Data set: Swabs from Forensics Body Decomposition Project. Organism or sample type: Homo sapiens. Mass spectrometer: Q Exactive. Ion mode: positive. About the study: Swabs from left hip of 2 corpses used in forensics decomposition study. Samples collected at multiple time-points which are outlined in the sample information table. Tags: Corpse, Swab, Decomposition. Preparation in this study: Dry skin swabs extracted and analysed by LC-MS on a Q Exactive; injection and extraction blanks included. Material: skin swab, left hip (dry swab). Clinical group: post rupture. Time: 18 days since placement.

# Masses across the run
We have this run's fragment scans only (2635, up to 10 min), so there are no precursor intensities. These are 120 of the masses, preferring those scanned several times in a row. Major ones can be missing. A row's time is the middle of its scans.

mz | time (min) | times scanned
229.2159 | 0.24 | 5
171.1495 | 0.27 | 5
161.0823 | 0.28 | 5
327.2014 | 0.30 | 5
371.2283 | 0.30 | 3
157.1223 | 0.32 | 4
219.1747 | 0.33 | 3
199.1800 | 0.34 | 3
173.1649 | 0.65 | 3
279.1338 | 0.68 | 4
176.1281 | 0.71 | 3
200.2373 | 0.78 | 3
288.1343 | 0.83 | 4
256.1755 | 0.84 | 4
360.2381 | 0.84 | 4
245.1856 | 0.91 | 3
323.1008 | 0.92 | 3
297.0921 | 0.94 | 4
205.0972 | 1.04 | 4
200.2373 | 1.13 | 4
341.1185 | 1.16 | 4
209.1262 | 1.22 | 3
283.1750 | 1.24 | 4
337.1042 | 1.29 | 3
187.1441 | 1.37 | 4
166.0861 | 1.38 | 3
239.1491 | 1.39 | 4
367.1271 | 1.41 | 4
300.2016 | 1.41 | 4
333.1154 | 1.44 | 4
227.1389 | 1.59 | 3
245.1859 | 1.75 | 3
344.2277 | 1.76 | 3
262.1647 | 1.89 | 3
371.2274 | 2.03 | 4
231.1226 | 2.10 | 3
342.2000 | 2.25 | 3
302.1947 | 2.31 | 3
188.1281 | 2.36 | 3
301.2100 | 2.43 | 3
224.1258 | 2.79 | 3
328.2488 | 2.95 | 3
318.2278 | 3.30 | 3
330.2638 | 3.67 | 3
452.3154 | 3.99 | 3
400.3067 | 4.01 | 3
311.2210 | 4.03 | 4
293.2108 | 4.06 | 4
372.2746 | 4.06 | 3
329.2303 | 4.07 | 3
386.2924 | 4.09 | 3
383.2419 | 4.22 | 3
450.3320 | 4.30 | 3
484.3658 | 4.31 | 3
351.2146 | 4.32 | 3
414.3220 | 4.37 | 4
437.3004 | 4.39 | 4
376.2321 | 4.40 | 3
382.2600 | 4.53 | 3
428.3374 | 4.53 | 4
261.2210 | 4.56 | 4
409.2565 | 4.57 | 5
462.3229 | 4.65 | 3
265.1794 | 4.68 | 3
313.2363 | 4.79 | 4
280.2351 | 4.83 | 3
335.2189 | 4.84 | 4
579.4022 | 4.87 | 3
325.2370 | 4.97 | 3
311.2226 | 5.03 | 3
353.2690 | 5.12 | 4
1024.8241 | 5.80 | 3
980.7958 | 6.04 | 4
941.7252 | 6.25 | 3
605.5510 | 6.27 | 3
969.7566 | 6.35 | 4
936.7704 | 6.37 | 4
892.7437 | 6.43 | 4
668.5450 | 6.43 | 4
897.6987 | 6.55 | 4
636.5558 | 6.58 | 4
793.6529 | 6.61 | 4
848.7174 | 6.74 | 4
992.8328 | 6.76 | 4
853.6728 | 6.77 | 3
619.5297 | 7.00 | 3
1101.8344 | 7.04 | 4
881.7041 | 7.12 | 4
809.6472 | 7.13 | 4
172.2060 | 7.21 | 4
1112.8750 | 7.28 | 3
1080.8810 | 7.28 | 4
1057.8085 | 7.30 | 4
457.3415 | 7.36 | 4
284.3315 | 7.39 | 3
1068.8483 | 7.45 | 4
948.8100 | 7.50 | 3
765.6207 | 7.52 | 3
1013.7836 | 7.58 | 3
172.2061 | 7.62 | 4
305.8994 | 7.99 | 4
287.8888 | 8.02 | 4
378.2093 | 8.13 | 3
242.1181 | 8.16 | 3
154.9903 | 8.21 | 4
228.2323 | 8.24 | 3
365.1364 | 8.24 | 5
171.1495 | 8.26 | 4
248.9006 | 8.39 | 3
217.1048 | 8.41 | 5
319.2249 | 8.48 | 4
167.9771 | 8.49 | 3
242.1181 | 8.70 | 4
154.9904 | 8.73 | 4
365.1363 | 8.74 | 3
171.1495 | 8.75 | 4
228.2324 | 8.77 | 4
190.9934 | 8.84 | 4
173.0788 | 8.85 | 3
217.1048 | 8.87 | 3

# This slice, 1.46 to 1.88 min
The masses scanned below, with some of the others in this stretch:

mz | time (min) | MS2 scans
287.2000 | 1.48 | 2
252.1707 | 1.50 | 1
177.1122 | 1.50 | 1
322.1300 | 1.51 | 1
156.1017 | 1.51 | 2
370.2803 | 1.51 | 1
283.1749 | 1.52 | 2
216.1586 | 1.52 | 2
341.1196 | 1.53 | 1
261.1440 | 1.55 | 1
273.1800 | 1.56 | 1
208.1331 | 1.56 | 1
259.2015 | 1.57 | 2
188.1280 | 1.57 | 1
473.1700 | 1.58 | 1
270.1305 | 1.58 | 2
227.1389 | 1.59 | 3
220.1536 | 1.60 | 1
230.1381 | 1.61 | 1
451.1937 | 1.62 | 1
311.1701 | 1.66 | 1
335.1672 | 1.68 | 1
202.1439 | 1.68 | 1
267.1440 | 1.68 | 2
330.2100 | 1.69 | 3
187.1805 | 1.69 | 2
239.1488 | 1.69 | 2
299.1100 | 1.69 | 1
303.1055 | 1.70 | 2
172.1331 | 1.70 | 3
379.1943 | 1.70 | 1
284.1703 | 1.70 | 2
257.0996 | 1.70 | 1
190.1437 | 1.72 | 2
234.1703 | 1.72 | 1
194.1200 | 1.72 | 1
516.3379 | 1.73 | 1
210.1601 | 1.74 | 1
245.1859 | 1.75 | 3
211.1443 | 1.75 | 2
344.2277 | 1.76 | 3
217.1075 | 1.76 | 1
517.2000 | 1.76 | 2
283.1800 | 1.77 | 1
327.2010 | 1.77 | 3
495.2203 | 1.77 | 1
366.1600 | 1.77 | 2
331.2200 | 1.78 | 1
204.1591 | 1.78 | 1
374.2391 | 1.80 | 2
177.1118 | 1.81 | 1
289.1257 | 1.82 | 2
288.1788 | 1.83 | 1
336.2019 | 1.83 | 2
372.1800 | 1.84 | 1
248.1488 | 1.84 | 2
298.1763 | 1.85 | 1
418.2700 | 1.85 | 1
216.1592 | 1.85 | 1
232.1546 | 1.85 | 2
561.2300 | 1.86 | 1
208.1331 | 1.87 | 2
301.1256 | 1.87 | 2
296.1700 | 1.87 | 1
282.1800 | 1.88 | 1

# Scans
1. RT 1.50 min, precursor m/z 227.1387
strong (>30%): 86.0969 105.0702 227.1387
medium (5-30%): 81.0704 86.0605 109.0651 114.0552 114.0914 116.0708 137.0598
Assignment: Likely formula C11H18N2O3 ([M+H]+, ion C11H19N2O3+). Likely class: Carboxylic acids and derivatives.
Peak formulas, by exact mass:
227.1387 = C11H19N2O3+ precursor
137.0598 = C8H9O2+ loss of C3H10N2O
116.0708 = C5H10NO2+ loss of C6H9NO
114.0914 = C6H12NO+ loss of C5H7NO2
114.0552 = C5H8NO2+ loss of C6H11NO
109.0651 = C7H9O+ loss of C4H10N2O2
105.0702 = C8H9+ loss of C3H10N2O3
86.0969 = C5H12N+ loss of C6H7NO3
86.0605 = C4H8NO+ loss of C7H11NO2
81.0704 = C6H9+ loss of C5H10N2O3
Ranked candidates for C11H18N2O3 [M+H]+:
CC(C)CC1NC(=O)C2C(O)CCN2C1=O: 12%
cyclo(L-Leu-L-4-Hyp), CC(C)CC1NC(=O)C2CC(O)CN2C1=O: 7%
CCC(C)C1NC(=O)C2CC(O)CN2C1=O: 5%
CC(C)CC1N=C(O)C2CCC(O)N2C1=O: 4%
CCC(C)C1NC(=O)C2CCC(O)N2C1=O: 4%
none of these: 68%

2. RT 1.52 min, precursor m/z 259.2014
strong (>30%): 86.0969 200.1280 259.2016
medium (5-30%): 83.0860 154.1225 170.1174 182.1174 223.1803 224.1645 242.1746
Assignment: Likely formula C13H26N2O3 ([M+H]+, ion C13H27N2O3+). Likely class: Fatty Acyls.
Peak formulas, by exact mass:
259.2016 = C13H27N2O3+ precursor
242.1746 = C13H24NO3+ loss of NH3
224.1645 = C13H22NO2+ loss of H2O + NH3
223.1803 = C13H23N2O+ loss of 2 H2O
200.1280 = C10H18NO3+ loss of C3H9N
182.1174 = C10H16NO2+
170.1174 = C9H16NO2+ loss of C4H11NO
154.1225 = C9H16NO+ loss of C4H11NO2
86.0969 = C5H12N+ loss of C8H15NO3
83.0860 = C6H11+ loss of C7H16N2O3
Ranked candidates for C13H26N2O3 [M+H]+:
NCCCCCNC(=O)CCCCCCC(=O)O (in silico): 16%
none of these: 84%

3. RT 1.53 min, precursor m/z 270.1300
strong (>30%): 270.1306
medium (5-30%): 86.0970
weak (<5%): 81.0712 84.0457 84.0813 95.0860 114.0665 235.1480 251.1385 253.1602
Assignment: Tentative composition C11H21NNaO5+. This ion alone may not settle the call.

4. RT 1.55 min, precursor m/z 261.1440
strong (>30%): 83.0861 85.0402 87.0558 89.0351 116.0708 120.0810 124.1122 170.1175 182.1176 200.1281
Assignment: Tentative formulas, best first: C11H21N2O5+, score 0.72. Top candidate: [M+H]+ of C11H20N2O5. Assuming C11H21N2O5+: fragments: 200.1281 C10H18NO3+, 182.1176 C10H16NO2+, 170.1175 C9H16NO2+, 124.1122 C8H14N+, 120.0810 C8H10N+, 116.0708 C5H10NO2+, 89.0351 C2H5N2O2+, 87.0558 C3H7N2O+, 85.0402 C3H5N2O+, 83.0861 C6H11+. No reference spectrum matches.

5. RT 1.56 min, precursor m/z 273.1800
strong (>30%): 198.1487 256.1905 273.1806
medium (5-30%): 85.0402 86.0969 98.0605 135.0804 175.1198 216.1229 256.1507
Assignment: Precursor loses C2H5NO2 to 198.1487. Low-mass fragments fit 98.0605 C5H8NO+, 86.0969 C5H12N+, 85.0402 C3H5N2O+. Possible markers: 86.0969 (leucine or isoleucine immonium). No formula scored well. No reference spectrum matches.

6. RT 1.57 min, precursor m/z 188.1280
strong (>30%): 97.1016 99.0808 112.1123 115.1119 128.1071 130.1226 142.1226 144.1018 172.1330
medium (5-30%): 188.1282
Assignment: Tentatively 2-amino-4-oxononanoic acid, CCCCCC(=O)CC(N)C(=O)O (C9H17NO3, [M+H]+).
Peak formulas, by exact mass:
188.1282 = C9H18NO3+ precursor
144.1018 = C7H14NO2+ loss of C2H4O
142.1226 = C8H16NO+ loss of CH2O2
130.1226 = C7H16NO+ loss of C2H2O2
128.1071 = C7H14NO+ loss of C2H4O2
115.1119 = C7H15O+ loss of C2H3NO2
112.1123 = C7H14N+ loss of C2H4O3
99.0808 = C6H11O+ loss of C3H7NO2
97.1016 = C7H13+ loss of C2H5NO3
Ranked candidates for C9H17NO3 [M+H]+:
2-amino-4-oxononanoic acid, CCCCCC(=O)CC(N)C(=O)O: 69%
none of these: 31%

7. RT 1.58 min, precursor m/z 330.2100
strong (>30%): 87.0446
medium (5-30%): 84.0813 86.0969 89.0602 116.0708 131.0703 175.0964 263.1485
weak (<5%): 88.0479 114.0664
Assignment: Low-mass fragments fit 131.0703 C6H11O3+, 116.0708 C5H10NO2+, 89.0602 C4H9O2+, 87.0446 C4H7O2+, 86.0969 C5H12N+, 84.0813 C5H10N+. Tentative formulas, best first: C17H32NO3S+, score 0.15. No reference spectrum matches.

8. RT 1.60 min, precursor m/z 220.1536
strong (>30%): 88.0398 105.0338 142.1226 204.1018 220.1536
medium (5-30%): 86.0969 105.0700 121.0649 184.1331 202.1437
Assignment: Likely formula C10H21NO4 ([M+H]+, ion C10H22NO4+).
Peak formulas, by exact mass:
220.1536 = C10H22NO4+ precursor
202.1437 = C10H20NO3+ loss of H2O
184.1331 = C10H18NO2+ loss of 2 H2O
142.1226 = C8H16NO+ loss of C2H6O3
121.0649 = C8H9O+
105.0700 = C8H9+
105.0338 = C7H5O+
88.0398 = C3H6NO2+ loss of C7H16O2
86.0969 = C5H12N+ loss of C5H10O4

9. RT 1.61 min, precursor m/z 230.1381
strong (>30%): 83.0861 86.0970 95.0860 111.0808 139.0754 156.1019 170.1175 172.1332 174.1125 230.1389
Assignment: Ion formula C11H20NO4+; adduct and structure open.
Peak formulas, by exact mass:
230.1389 = C11H20NO4+ precursor
174.1125 = C8H16NO3+ loss of C3H4O
172.1332 = C9H18NO2+ loss of C2H2O2
170.1175 = C9H16NO2+ loss of C2H4O2
156.1019 = C8H14NO2+ loss of C3H6O2
139.0754 = C8H11O2+ loss of C3H9NO2
111.0808 = C7H11O+ loss of C4H9NO3
95.0860 = C7H11+ loss of C4H9NO4
86.0970 = C5H12N+ loss of C6H8O4
83.0861 = C6H11+ loss of C5H9NO4

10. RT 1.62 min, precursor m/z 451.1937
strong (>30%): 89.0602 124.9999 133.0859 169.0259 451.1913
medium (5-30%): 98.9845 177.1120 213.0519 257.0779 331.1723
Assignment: Likely formula C16H35O12P ([M+H]+, ion C16H36O12P+). Likely class: Organic phosphoric acids and derivatives.
Peak formulas, by exact mass:
451.1913 = C16H36O12P+ precursor
257.0779 = C8H18O7P+ loss of C8H18O5
213.0519 = C6H14O6P+
177.1120 = C8H17O4+
169.0259 = C4H10O5P+
133.0859 = C6H13O3+
124.9999 = C2H6O4P+
98.9845 = H4O4P+
89.0602 = C4H9O2+
Ranked candidates for C16H35O12P [M+H]+:
O=P(O)(O)OCCOCCOCCOCCOCCOCCOCCOCCO (in silico): 10%
O=P(O)(OCCOCCOCCOCCO)OCCOCCOCCOCCO (in silico): 6%
none of these: 84%

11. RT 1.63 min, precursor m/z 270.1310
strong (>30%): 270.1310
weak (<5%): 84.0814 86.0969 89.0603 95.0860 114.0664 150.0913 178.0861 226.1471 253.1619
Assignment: Ion formula C11H21NNaO5+; adduct and structure open. This ion alone may not settle the call.

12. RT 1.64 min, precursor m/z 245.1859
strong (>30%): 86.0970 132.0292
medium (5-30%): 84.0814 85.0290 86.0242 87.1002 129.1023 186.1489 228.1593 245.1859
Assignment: Likely formula C12H24N2O3 ([M+H]+, ion C12H25N2O3+). Likely class: Carboxylic acids and derivatives.
Peak formulas, by exact mass:
245.1859 = C12H25N2O3+ precursor
228.1593 = C12H22NO3+ loss of NH3
186.1489 = C10H20NO2+ loss of C2H5NO
129.1023 = C6H13N2O+ loss of C6H12O2
86.0970 = C5H12N+ loss of C7H13NO3
86.0242 = C3H4NO2+ loss of C9H21NO
85.0290 = C4H5O2+ loss of C8H20N2O
84.0814 = C5H10N+ loss of C7H15NO3
Ranked candidates for C12H24N2O3 [M+H]+:
Leucylleucine, CC(C)CC(N)C(=O)NC(CC(C)C)C(=O)O: 18%
H-Leu-Ile-OH, CCC(C)C(NC(=O)C(N)CC(C)C)C(=O)O: 5%
none of these: 77%

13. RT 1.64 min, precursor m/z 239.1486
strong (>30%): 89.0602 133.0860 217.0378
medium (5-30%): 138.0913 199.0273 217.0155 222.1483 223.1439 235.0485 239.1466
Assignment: Tentatively pentaethylene glycol, OCCOCCOCCOCCOCCO or a related isomer (C10H22O6, [M+H]+).
Peak formulas, by exact mass:
239.1466 = C10H23O6+ precursor
133.0860 = C6H13O3+ loss of C4H10O3
89.0602 = C4H9O2+ loss of C6H14O4
Ranked candidates for C10H22O6 [M+H]+:
pentaethylene glycol, OCCOCCOCCOCCOCCO: 45%
none of these: 55%

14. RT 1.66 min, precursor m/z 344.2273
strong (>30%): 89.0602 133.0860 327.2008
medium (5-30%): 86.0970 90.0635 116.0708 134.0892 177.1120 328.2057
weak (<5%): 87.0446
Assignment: [M+NH4]+ of C14H30O8, probably heptaethylene glycol, OCCOCCOCCOCCOCCOCCOCCO. Likely class: Organooxygen compounds.
Peak formulas, by exact mass:
327.2008 = C14H31O8+ loss of NH3
177.1120 = C8H17O4+ (*CCOCCOCCOCCO)
133.0860 = C6H13O3+ (*CCOCCOCCO)
89.0602 = C4H9O2+ (*CCOCCO)
87.0446 = C4H7O2+
Ranked candidates for C14H30O8 [M+NH4]+:
heptaethylene glycol, OCCOCCOCCOCCOCCOCCOCCO: 81%
none of these: 19%

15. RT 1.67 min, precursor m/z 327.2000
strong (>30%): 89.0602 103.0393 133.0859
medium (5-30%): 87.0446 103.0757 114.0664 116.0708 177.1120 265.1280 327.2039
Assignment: Appears at about the same time as scan 14, and the two masses fit one molecule, C14H30O8, as [M+NH4]+ there and [M+H]+ here. Going by this scan only: Low-mass fragments fit 116.0708 C5H10NO2+, 114.0664 C4H8N3O+, 103.0757 C5H11O2+, 103.0393 C4H7O3+, 89.0602 C4H9O2+, 87.0446 C4H7O2+. Possible markers: 89.0602 (polyethylene glycol unit). Tentative formulas, best first: C14H31O8+, score 0.26. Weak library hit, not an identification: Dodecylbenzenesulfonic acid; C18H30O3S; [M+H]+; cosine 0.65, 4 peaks.

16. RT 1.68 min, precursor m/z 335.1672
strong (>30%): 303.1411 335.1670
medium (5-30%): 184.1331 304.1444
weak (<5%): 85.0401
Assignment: Precursor loses CH4O to 303.1411. No formula scored well. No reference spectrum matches.

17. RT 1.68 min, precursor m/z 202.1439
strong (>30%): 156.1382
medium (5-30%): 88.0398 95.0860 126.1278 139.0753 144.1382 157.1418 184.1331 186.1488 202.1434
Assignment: Likely formula C10H19NO3 ([M+H]+, ion C10H20NO3+). Likely class: Carboxylic acids and derivatives.
Peak formulas, by exact mass:
202.1434 = C10H20NO3+ precursor
184.1331 = C10H18NO2+ loss of H2O
156.1382 = C9H18NO+ loss of CH2O2
144.1382 = C8H18NO+ loss of C2H2O2
139.0753 = C8H11O2+
126.1278 = C8H16N+ loss of C2H4O3
95.0860 = C7H11+ loss of C3H9NO3
88.0398 = C3H6NO2+ loss of C7H14O

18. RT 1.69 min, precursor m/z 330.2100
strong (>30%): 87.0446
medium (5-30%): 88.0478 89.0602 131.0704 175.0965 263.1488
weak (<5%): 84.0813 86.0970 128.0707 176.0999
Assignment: Low-mass fragments fit 131.0704 C6H11O3+, 89.0602 C4H9O2+, 87.0446 C4H7O2+. Tentative formulas, best first: C17H32NO3S+, score 0.12. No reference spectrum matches.

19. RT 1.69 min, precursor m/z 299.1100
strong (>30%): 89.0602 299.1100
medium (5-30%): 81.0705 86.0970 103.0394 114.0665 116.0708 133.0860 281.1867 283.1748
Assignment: Low-mass fragments fit 133.0860 C6H13O3+, 116.0708 C5H10NO2+, 114.0665 C4H8N3O+, 103.0394 C4H7O3+, 89.0602 C4H9O2+, 86.0970 C5H12N+, 81.0705 C6H9+. Possible markers: 133.0860 (polyethylene glycol unit), 89.0602 (polyethylene glycol unit), 86.0970 (leucine or isoleucine immonium). No formula scored well. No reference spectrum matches.

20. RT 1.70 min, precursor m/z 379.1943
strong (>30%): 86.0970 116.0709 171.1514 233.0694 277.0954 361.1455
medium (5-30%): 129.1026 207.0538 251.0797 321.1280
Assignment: Low-mass fragments fit 129.1026 C6H13N2O+, 116.0709 C5H10NO2+, 86.0970 C5H12N+. Possible markers: 86.0970 (leucine or isoleucine immonium). No formula scored well. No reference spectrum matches.

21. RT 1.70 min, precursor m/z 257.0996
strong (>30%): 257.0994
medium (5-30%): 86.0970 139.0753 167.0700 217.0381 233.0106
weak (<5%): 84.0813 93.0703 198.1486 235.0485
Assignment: Low-mass fragments fit 93.0703 C7H9+, 86.0970 C5H12N+, 84.0813 C5H10N+. Possible markers: 86.0970 (leucine or isoleucine immonium), 84.0813 (lysine or pipecolate immonium). No formula scored well. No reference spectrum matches.

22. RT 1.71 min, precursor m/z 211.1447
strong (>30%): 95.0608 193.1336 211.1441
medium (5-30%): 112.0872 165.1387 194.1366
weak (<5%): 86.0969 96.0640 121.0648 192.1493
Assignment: Likely formula C11H18N2O2 ([M+H]+, ion C11H19N2O2+). This scan alone may not settle the call.
Peak formulas, by exact mass:
211.1441 = C11H19N2O2+ precursor
193.1336 = C11H17N2O+ loss of H2O
165.1387 = C10H17N2+ loss of CH2O2
121.0648 = C8H9O+ loss of C3H10N2O
95.0608 = C5H7N2+ loss of C6H12O2
86.0969 = C5H12N+ loss of C6H7NO2
Ranked candidates for C11H18N2O2 [M+H]+:
8-(1H-imidazol-5-yl)octanoic acid, O=C(O)CCCCCCCc1cnc[nH]1: 39%
none of these: 61%

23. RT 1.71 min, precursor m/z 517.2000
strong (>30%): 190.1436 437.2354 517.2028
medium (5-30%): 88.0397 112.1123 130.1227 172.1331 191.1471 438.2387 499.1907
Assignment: Tentative composition C18H39NaO13P+. This scan alone may not settle the call. Some main peaks are unassigned, so the spectrum may be mixed.

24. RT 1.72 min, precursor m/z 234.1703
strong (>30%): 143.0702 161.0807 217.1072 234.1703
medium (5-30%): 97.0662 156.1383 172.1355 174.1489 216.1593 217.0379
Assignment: Tentative composition C11H24NO4+.

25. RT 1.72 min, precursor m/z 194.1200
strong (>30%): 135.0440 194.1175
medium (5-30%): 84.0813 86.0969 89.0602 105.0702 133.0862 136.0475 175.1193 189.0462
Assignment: Low-mass fragments fit 89.0602 C4H9O2+, 86.0969 C5H12N+, 84.0813 C5H10N+. Possible markers: 89.0602 (polyethylene glycol unit), 86.0969 (leucine or isoleucine immonium), 84.0813 (lysine or pipecolate immonium). No formula scored well. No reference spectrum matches.

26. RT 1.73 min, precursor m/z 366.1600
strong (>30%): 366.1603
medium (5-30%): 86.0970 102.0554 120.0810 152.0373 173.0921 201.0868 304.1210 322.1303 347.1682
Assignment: Low-mass fragments fit 173.0921 C7H13N2O3+, 120.0810 C8H10N+, 102.0554 C4H8NO2+, 86.0970 C5H12N+. Possible markers: 120.0810 (phenylalanine immonium), 86.0970 (leucine or isoleucine immonium). No formula scored well. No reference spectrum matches.

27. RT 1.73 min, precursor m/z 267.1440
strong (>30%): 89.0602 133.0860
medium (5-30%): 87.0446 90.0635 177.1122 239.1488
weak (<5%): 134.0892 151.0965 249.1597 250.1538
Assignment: Likely formula C11H22O7 ([M+H]+, ion C11H23O7+).
Peak formulas, by exact mass:
239.1488 = C10H23O6+ loss of CO
177.1122 = C8H17O4+ loss of C3H6O3
151.0965 = C6H15O4+ loss of C5H8O3
133.0860 = C6H13O3+ loss of C5H10O4
89.0602 = C4H9O2+ loss of C7H14O5
87.0446 = C4H7O2+ loss of C7H16O5
Ranked candidates for C11H22O7 [M+H]+:
O=COCCOCCOCCOCCOCCO (in silico): 11%
none of these: 89%

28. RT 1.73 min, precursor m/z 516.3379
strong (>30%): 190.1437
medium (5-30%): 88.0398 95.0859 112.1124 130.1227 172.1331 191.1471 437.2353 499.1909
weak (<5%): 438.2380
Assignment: Low-mass fragments fit 130.1227 C7H16NO+, 112.1124 C7H14N+, 95.0859 C7H11+, 88.0398 C3H6NO2+. Tentative formulas, best first: C23H50NO11+, score 0.41. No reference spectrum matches.

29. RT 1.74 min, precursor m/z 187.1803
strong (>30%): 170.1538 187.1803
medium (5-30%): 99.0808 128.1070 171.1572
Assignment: Ion formula C10H23N2O+; adduct and structure open. Likely class: Carboximidic acids and derivatives.
Peak formulas, by exact mass:
187.1803 = C10H23N2O+ precursor
170.1538 = C10H20NO+ loss of NH3
128.1070 = C7H14NO+ loss of C3H9N
99.0808 = C6H11O+ loss of C4H12N2

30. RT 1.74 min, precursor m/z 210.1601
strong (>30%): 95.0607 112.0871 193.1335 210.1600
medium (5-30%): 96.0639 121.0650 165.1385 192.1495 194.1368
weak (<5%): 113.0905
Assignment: Likely formula C11H19N3O ([M+H]+, ion C11H20N3O+). Likely class: Fatty Acyls.
Peak formulas, by exact mass:
210.1600 = C11H20N3O+ precursor
193.1335 = C11H17N2O+ loss of NH3
192.1495 = C11H18N3+ loss of H2O
165.1385 = C10H17N2+ loss of CH3NO
121.0650 = C8H9O+ loss of C3H11N3
112.0871 = C5H10N3+ loss of C6H10O
95.0607 = C5H7N2+ loss of C6H13NO

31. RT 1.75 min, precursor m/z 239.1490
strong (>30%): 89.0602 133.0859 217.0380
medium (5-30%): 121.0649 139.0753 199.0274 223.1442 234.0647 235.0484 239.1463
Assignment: Tentatively pentaethylene glycol, OCCOCCOCCOCCOCCO or a related isomer (C10H22O6, [M+H]+).
Peak formulas, by exact mass:
139.0753 = C8H11O2+
133.0859 = C6H13O3+ loss of C4H10O3
121.0649 = C8H9O+
89.0602 = C4H9O2+ loss of C6H14O4
Ranked candidates for C10H22O6 [M+H]+:
pentaethylene glycol, OCCOCCOCCOCCOCCO: 43%
none of these: 57%

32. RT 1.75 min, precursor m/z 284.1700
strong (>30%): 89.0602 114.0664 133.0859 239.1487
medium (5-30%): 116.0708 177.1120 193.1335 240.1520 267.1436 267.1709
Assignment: Elutes with scan 27, and the two masses fit one molecule, C11H22O7, as [M+H]+ there and [M+NH4]+ here. The ion is then C11H26NO7+.
Peak formulas, by exact mass:
267.1436 = C11H23O7+ loss of NH3
239.1487 = C10H23O6+ loss of CH3NO
177.1120 = C8H17O4+ loss of C3H9NO3
133.0859 = C6H13O3+ loss of C5H13NO4
89.0602 = C4H9O2+ loss of C7H17NO5
Ranked candidates for C11H22O7 [M+NH4]+:
O=COCCOCCOCCOCCOCCO (in silico): 16%
none of these: 84%

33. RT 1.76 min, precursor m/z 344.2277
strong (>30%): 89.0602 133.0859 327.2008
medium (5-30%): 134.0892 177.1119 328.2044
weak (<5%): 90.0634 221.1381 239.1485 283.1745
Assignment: [M+NH4]+ of C14H30O8, probably heptaethylene glycol, OCCOCCOCCOCCOCCOCCOCCO. Likely class: Organooxygen compounds.
Peak formulas, by exact mass:
327.2008 = C14H31O8+ loss of NH3
177.1119 = C8H17O4+ (*CCOCCOCCOCCO)
133.0859 = C6H13O3+ (*CCOCCOCCO)
89.0602 = C4H9O2+ (*CCOCCO)
Ranked candidates for C14H30O8 [M+NH4]+:
heptaethylene glycol, OCCOCCOCCOCCOCCOCCOCCO: 82%
none of these: 18%

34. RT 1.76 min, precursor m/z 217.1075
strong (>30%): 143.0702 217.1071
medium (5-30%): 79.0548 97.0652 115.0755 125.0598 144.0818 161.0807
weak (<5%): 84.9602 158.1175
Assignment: Tentative composition C10H17O5+.
Peak formulas, by exact mass:
217.1071 = C10H17O5+ precursor
161.0807 = C7H13O4+ loss of C3H4O
143.0702 = C7H11O3+ loss of C3H6O2
125.0598 = C7H9O2+ loss of C3H8O3
115.0755 = C6H11O2+ loss of C4H6O3
97.0652 = C6H9O+ loss of C4H8O4
79.0548 = C6H7+ loss of C4H10O5

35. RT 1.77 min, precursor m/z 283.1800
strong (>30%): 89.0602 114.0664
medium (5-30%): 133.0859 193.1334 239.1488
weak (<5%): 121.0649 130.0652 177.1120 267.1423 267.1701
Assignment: Tentative formulas, best first: C10H27N4O3S+, score 0.70. Top candidate: [M+H]+ of C10H26N4O3S. Assuming C10H27N4O3S+: fragments: 133.0859 C6H13O3+, 130.0652 C9H8N+, 121.0649 C8H9O+, 114.0664 C4H8N3O+, 89.0602 C4H9O2+. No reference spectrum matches.

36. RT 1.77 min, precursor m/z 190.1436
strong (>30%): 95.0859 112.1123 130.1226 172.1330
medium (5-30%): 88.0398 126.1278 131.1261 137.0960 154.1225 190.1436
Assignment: Ion formula C9H20NO3+; adduct and structure open. Likely class: Carboxylic acids and derivatives.
Peak formulas, by exact mass:
190.1436 = C9H20NO3+ precursor
172.1330 = C9H18NO2+ loss of H2O
154.1225 = C9H16NO+ loss of 2 H2O
137.0960 = C9H13O+ loss of 2 H2O + NH3
130.1226 = C7H16NO+ loss of C2H4O2
126.1278 = C8H16N+ loss of CH2O2 + H2O
112.1123 = C7H14N+ loss of C2H6O3
95.0859 = C7H11+
88.0398 = C3H6NO2+ loss of C6H14O

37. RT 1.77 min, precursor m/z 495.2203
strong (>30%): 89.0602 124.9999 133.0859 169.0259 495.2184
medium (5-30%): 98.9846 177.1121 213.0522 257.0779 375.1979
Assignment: Likely formula C18H39O13P ([M+H]+, ion C18H40O13P+). Likely class: Organic phosphoric acids and derivatives.
Peak formulas, by exact mass:
495.2184 = C18H40O13P+ precursor
257.0779 = C8H18O7P+
213.0522 = C6H14O6P+
177.1121 = C8H17O4+
169.0259 = C4H10O5P+
133.0859 = C6H13O3+
124.9999 = C2H6O4P+
98.9846 = H4O4P+
89.0602 = C4H9O2+
Ranked candidates for C18H39O13P [M+H]+:
O=P(O)(O)OCCOCCOCCOCCOCCOCCOCCOCCOCCO (in silico): 19%
tris[2-[2-(2-hydroxyethoxy)ethoxy]ethyl] phosphate, O=P(OCCOCCOCCO)(OCCOCCOCCO)OCCOCCOCCO: 5%
none of these: 76%

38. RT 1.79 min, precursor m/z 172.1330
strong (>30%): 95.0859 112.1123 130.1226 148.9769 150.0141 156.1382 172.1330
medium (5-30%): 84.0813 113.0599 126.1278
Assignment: Ion formula C9H18NO2+; adduct and structure open. Possibly formed in the source.
Peak formulas, by exact mass:
172.1330 = C9H18NO2+ precursor
130.1226 = C7H16NO+ loss of C2H2O
126.1278 = C8H16N+ loss of CH2O2
113.0599 = C6H9O2+ loss of C3H9N
112.1123 = C7H14N+ loss of C2H4O2
95.0859 = C7H11+ loss of C2H7NO2
84.0813 = C5H10N+ loss of C4H8O2

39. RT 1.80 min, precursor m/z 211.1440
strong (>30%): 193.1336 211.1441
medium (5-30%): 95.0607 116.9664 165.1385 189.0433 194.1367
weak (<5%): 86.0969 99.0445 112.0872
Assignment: Likely formula C11H18N2O2 ([M+H]+, ion C11H19N2O2+).
Peak formulas, by exact mass:
211.1441 = C11H19N2O2+ precursor
193.1336 = C11H17N2O+ loss of H2O
165.1385 = C10H17N2+ loss of CH2O2
95.0607 = C5H7N2+ loss of C6H12O2
86.0969 = C5H12N+ loss of C6H7NO2
Ranked candidates for C11H18N2O2 [M+H]+:
8-(1H-imidazol-5-yl)octanoic acid, O=C(O)CCCCCCCc1cnc[nH]1: 49%
none of these: 51%

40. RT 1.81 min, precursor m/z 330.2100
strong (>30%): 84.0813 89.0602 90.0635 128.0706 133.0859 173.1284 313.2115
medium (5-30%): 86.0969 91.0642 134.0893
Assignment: Low-mass fragments fit 128.0706 C6H10NO2+, 89.0602 C4H9O2+, 86.0969 C5H12N+, 84.0813 C5H10N+. Possible markers: 89.0602 (polyethylene glycol unit), 86.0969 (leucine or isoleucine immonium), 84.0813 (lysine or pipecolate immonium). No formula scored well. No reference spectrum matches.

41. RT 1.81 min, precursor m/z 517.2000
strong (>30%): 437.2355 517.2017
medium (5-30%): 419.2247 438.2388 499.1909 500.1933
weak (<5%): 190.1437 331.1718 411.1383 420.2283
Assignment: Likely formula C18H39O13P ([M+Na]+, ion C18H39NaO13P+). Likely class: Organic phosphoric acids and derivatives.
Peak formulas, by exact mass:
517.2017 = C18H39NaO13P+ precursor
499.1909 = C18H37NaO12P+ loss of H2O
437.2355 = C18H38NaO10+ loss of HPO3
419.2247 = C18H36NaO9+ loss of H3PO4
Ranked candidates for C18H39O13P [M+Na]+:
O=P(O)(O)OCCOCCOCCOCCOCCOCCOCCOCCOCCO (in silico): 16%
none of these: 84%

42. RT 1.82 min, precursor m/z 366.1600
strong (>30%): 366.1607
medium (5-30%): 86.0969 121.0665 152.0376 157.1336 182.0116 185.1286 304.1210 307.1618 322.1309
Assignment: Low-mass fragments fit 157.1336 C8H17N2O+, 86.0969 C5H12N+. Possible markers: 86.0969 (leucine or isoleucine immonium). No formula scored well. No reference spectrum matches.

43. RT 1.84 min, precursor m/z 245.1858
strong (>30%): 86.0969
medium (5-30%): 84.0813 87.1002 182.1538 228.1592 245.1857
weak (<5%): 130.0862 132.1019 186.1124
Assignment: C12H24N2O3, [M+H]+: Leucylleucine or an isomer (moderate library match). CC(C)CC(N)C(=O)NC(CC(C)C)C(=O)O Alternative with the same formula: H-Leu-Ile-OH (CCC(C)C(NC(=O)C(N)CC(C)C)C(=O)O). Compound class: Organic acids and derivatives / Carboxylic acids and derivatives.
Peak formulas, by exact mass:
245.1857 = C12H25N2O3+ precursor
132.1019 = C6H14NO2+ loss of C6H11NO
86.0969 = C5H12N+ loss of C7H13NO3
84.0813 = C5H10N+ loss of C7H15NO3

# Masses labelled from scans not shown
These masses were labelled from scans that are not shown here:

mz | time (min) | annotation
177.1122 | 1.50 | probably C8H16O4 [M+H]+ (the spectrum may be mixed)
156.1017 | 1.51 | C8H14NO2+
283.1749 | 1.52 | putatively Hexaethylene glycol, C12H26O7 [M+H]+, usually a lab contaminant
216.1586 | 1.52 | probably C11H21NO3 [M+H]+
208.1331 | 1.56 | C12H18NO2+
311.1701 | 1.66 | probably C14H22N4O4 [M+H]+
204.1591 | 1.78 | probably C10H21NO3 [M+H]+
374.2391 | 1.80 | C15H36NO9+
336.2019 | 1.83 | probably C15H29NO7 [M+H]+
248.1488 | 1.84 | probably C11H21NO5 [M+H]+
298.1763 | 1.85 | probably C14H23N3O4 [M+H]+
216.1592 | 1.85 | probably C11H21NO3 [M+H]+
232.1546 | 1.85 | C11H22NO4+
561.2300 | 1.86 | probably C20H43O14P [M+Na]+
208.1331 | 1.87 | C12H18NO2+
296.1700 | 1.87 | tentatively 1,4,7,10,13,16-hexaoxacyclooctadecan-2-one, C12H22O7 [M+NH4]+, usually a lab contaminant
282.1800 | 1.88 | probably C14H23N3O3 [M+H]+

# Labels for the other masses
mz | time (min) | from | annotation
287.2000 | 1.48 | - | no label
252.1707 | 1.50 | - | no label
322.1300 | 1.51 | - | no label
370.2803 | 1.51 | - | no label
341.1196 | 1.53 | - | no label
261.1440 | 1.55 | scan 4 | no label
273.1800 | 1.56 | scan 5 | no label
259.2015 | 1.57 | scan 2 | probably C13H26N2O3 [M+H]+
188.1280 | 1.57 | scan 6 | tentatively 2-amino-4-oxononanoic acid, C9H17NO3 [M+H]+
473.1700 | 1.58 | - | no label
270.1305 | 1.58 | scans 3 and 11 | tentatively C11H21NNaO5+
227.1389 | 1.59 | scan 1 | probably C11H18N2O3 [M+H]+
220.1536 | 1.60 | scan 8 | probably C10H21NO4 [M+H]+
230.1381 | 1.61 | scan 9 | C11H20NO4+
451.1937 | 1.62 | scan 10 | probably C16H35O12P [M+H]+
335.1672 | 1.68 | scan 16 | no label
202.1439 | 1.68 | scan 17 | probably C10H19NO3 [M+H]+
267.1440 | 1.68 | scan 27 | probably C11H22O7 [M+H]+
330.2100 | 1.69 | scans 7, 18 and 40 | no label
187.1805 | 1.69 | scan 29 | C10H23N2O+
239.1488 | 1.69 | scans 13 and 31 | tentatively pentaethylene glycol or an isomer, C10H22O6 [M+H]+, usually a lab contaminant
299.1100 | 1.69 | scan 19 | no label
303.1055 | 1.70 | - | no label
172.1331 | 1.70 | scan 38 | C9H18NO2+
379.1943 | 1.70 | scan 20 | no label
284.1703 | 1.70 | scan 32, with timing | probably [M+NH4]+ of the molecule that gives 267.1440 (C11H22O7)
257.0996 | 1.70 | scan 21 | no label
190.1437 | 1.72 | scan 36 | C9H20NO3+
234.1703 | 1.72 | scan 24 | tentatively C11H24NO4+
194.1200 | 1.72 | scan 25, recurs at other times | no label (perhaps background, or a peak's tail)
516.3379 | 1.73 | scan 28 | no label
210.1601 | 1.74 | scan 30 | probably C11H19N3O [M+H]+
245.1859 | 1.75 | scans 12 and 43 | tentatively Leucylleucine or an isomer, C12H24N2O3 [M+H]+
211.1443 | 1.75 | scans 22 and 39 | probably C11H18N2O2 [M+H]+
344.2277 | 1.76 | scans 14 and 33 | likely heptaethylene glycol, C14H30O8 [M+NH4]+, usually a lab contaminant
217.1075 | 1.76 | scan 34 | tentatively C10H17O5+
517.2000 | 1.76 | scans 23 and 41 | probably C18H39O13P [M+Na]+
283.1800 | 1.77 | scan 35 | no label
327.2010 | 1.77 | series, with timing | probably [M+H]+ of the molecule that gives 344.2277 (likely heptaethylene glycol), usually a lab contaminant
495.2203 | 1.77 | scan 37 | probably C18H39O13P [M+H]+
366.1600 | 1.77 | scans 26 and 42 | no label
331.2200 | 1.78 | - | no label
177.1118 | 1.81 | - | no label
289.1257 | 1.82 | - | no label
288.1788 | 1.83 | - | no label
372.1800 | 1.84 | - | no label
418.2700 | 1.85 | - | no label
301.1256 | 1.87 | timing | probably [M+Na]+ of the molecule that gives 296.1700 (tentatively 1,4,7,10,13,16-hexaoxacyclooctadecan-2-one), usually a lab contaminant

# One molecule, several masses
- At 1.68 min, 2 masses probably come from one molecule, C11H22O7: 267.1440 [M+H]+ and 284.1703 [M+NH4]+.
- At 1.76 min, 2 masses probably come from one molecule, likely heptaethylene glycol (C14H30O8), usually a lab contaminant: 344.2277 [M+NH4]+ and 327.2010 [M+H]+.
- At 1.87 min, 2 masses probably come from one molecule, tentatively 1,4,7,10,13,16-hexaoxacyclooctadecan-2-one (C12H22O7), usually a lab contaminant: 296.1700 [M+NH4]+ and 301.1256 [M+Na]+.